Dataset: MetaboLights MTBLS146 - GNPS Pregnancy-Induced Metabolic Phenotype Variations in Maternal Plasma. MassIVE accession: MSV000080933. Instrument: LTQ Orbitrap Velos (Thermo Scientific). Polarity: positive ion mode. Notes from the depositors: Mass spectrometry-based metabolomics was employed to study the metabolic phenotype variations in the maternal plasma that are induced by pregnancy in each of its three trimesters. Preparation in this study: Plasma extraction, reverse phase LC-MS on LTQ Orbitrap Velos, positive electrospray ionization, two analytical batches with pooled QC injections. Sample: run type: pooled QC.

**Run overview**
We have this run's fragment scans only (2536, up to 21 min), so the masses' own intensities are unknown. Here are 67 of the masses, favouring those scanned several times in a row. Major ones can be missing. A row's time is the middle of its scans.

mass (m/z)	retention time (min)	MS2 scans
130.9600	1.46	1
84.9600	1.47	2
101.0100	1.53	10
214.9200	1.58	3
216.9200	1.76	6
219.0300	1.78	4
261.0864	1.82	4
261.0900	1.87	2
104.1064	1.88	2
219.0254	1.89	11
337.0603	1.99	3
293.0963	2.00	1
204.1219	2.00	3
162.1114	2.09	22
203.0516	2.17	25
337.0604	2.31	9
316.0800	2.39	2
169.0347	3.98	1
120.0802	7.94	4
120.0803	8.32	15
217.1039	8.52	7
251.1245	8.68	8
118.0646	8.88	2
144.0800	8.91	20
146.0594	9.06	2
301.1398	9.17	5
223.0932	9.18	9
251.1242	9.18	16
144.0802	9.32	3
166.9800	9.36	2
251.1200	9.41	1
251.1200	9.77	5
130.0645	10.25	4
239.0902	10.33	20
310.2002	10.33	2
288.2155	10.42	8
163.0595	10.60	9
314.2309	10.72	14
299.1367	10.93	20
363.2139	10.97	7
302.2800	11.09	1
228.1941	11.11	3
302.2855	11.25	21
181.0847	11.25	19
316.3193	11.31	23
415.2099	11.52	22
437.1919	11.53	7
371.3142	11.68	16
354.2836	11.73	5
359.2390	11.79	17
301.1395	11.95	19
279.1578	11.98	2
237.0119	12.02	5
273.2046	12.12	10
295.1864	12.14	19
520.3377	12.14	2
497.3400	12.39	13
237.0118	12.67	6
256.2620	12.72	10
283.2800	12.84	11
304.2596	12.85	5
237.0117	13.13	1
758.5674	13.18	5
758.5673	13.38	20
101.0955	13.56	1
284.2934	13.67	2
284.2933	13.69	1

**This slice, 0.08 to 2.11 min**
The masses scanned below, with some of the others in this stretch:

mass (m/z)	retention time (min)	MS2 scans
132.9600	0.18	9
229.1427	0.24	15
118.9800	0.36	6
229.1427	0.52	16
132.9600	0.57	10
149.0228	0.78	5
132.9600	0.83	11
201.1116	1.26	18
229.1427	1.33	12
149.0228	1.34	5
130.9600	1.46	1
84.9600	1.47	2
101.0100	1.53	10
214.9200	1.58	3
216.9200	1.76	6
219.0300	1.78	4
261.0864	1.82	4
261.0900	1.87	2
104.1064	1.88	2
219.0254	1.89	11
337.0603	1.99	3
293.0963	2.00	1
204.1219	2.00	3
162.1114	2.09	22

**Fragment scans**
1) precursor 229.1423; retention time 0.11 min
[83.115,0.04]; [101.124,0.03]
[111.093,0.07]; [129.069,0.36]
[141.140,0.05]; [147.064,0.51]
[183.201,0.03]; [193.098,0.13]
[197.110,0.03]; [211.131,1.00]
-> Ion formula probably C12H21O4+. A better scan would help confirm this.

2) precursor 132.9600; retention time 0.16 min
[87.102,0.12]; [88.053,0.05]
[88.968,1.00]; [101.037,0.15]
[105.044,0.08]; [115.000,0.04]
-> Reads as inorganic or metal-containing ion. A better scan would help confirm this. Estimated probability 0.78.

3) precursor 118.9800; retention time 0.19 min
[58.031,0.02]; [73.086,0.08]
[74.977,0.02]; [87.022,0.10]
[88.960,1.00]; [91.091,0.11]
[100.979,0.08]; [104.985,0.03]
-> Reads as inorganic or metal-containing ion. A better scan would help confirm this. Estimated probability 0.78.

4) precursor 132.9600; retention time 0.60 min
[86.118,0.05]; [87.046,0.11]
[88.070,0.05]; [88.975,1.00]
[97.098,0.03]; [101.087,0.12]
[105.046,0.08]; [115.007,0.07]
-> Reads as inorganic or metal-containing ion. A better scan would help confirm this. Estimated probability 0.78.

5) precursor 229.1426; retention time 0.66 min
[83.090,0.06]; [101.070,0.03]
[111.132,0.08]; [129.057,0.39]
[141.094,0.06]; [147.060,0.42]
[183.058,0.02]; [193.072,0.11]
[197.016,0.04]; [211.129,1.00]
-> Ion formula probably C12H21O4+. A better scan would help confirm this.

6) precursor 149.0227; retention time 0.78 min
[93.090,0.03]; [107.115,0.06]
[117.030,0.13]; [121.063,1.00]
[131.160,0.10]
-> Ion formula probably C8H5O3+. A better scan would help confirm this. Some main peaks are unassigned, so the spectrum may be mixed.

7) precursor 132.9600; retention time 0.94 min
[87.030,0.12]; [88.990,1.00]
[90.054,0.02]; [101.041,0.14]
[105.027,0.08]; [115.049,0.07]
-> Reads as inorganic or metal-containing ion. A better scan would help confirm this. Estimated probability 0.78.

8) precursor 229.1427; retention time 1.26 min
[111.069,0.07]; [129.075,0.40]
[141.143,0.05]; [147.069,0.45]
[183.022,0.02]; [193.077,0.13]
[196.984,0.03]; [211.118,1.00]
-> Ion formula probably C12H21O4+. A better scan would help confirm this. Some main peaks are unassigned, so the spectrum may be mixed.

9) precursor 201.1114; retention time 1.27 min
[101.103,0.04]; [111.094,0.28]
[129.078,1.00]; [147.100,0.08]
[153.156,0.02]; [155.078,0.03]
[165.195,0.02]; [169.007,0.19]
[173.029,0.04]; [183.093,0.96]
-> Ion formula probably C10H17O4+. A better scan would help confirm this. Some main peaks are unassigned, so the spectrum may be mixed.

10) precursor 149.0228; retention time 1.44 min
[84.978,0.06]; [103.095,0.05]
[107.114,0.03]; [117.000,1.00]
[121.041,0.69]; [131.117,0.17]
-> Ion formula probably C8H5O3+. A better scan would help confirm this. Some main peaks are unassigned, so the spectrum may be mixed.

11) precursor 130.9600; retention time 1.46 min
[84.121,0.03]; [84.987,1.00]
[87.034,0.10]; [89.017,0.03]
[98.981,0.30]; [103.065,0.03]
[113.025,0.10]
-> Reads as inorganic or metal-containing ion. A better scan would help confirm this. Estimated probability 0.78.

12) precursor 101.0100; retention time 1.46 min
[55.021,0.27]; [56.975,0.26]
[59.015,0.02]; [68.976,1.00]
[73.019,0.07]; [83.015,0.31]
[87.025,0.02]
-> Reads as inorganic or metal-containing ion. Estimated probability 0.80.

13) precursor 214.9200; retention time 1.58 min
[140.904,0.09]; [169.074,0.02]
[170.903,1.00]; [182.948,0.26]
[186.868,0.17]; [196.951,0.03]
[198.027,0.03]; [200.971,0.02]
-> Reads as inorganic or metal-containing ion. Estimated probability 0.80.

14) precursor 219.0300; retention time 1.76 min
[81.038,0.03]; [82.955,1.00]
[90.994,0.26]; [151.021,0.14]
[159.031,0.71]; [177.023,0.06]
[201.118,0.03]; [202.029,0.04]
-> Reads as inorganic or metal-containing ion. A better scan would help confirm this. Estimated probability 0.78.

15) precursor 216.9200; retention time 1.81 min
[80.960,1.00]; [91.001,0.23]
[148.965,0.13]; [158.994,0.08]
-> Reads as inorganic or metal-containing ion. A better scan would help confirm this. Estimated probability 0.78.

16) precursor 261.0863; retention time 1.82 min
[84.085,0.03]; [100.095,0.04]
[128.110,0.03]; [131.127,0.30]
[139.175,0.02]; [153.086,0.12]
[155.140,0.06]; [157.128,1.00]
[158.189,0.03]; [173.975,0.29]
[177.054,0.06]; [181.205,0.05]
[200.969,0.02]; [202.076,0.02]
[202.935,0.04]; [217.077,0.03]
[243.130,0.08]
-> The ion is C8H18N2NaO4S+. A better scan would help confirm this. Some main peaks are unassigned, so the spectrum may be mixed.

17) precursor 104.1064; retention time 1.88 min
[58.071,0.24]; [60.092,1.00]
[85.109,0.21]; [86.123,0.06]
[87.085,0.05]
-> Ion formula probably C5H14NO+. A better scan would help confirm this.

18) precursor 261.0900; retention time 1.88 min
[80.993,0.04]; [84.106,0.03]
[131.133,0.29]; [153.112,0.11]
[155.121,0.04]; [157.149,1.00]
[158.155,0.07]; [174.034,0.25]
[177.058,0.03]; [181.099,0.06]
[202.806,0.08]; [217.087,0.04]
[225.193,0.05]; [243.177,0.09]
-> Ion formula probably C8H18N2NaO4S+. A better scan would help confirm this. Some main peaks are unassigned, so the spectrum may be mixed.

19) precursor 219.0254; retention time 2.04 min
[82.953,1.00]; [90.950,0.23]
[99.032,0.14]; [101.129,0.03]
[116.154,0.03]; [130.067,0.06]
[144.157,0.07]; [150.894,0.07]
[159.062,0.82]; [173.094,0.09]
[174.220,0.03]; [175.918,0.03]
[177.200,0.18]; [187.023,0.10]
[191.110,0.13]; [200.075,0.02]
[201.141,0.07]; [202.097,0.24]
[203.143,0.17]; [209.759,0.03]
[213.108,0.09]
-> Reads as inorganic or metal-containing ion. A better scan would help confirm this. Estimated probability 0.76.

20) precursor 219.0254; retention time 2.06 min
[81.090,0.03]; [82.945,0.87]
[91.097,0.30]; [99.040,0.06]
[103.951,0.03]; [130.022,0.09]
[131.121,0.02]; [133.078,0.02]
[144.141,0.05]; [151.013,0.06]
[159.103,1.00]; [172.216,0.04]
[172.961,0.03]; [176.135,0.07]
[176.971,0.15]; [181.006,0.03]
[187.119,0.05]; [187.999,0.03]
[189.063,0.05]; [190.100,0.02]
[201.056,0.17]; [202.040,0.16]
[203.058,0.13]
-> Reads as inorganic or metal-containing ion. A better scan would help confirm this. Estimated probability 0.76.

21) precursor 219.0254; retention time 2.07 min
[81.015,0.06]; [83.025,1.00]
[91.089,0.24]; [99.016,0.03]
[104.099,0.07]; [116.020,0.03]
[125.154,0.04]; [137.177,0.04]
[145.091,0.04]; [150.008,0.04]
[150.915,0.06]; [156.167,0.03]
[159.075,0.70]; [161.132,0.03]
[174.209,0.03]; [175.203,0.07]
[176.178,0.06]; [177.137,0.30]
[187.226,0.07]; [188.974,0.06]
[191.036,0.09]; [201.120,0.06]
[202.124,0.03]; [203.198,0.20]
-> Reads as inorganic or metal-containing ion. A better scan would help confirm this. Estimated probability 0.76.

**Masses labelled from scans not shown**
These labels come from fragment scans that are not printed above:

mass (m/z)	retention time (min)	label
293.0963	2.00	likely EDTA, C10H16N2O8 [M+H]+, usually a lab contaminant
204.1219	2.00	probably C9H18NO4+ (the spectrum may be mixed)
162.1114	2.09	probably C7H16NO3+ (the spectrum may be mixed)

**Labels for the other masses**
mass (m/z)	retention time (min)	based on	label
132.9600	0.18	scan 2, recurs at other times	probably an inorganic or metal-containing ion (perhaps background, or a peak's tail)
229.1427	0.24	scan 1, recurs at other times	tentatively C12H21O4+ (perhaps background, or a peak's tail)
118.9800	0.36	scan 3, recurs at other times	probably an inorganic or metal-containing ion (perhaps background, or a peak's tail)
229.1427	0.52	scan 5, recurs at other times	tentatively C12H21O4+ (perhaps background, or a peak's tail)
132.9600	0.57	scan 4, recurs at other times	probably an inorganic or metal-containing ion (perhaps background, or a peak's tail)
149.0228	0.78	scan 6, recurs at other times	tentatively C8H5O3+ (the spectrum may be mixed) (perhaps background, or a peak's tail)
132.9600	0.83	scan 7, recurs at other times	probably an inorganic or metal-containing ion (perhaps background, or a peak's tail)
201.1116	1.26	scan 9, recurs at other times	tentatively C10H17O4+ (the spectrum may be mixed) (perhaps background, or a peak's tail)
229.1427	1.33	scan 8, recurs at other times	tentatively C12H21O4+ (the spectrum may be mixed) (perhaps background, or a peak's tail)
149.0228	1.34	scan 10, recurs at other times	tentatively C8H5O3+ (the spectrum may be mixed) (perhaps background, or a peak's tail)
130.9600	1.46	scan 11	probably an inorganic or metal-containing ion
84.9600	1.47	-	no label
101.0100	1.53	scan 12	probably an inorganic or metal-containing ion
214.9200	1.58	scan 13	probably an inorganic or metal-containing ion
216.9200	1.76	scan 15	probably an inorganic or metal-containing ion
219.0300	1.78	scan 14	probably an inorganic or metal-containing ion
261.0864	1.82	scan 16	probably C8H18N2NaO4S+ (the spectrum may be mixed)
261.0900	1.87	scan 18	tentatively C8H18N2NaO4S+ (the spectrum may be mixed)
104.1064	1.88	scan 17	tentatively C5H14NO+
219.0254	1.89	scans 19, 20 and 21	probably an inorganic or metal-containing ion
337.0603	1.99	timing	probably [M+2Na-H]+ of the molecule that gives 293.0963 (likely EDTA), usually a lab contaminant

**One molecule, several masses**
- At 2.00 min, 2 masses probably come from one molecule, likely EDTA (C10H16N2O8), usually a lab contaminant: 293.0963 [M+H]+ and 337.0603 [M+2Na-H]+.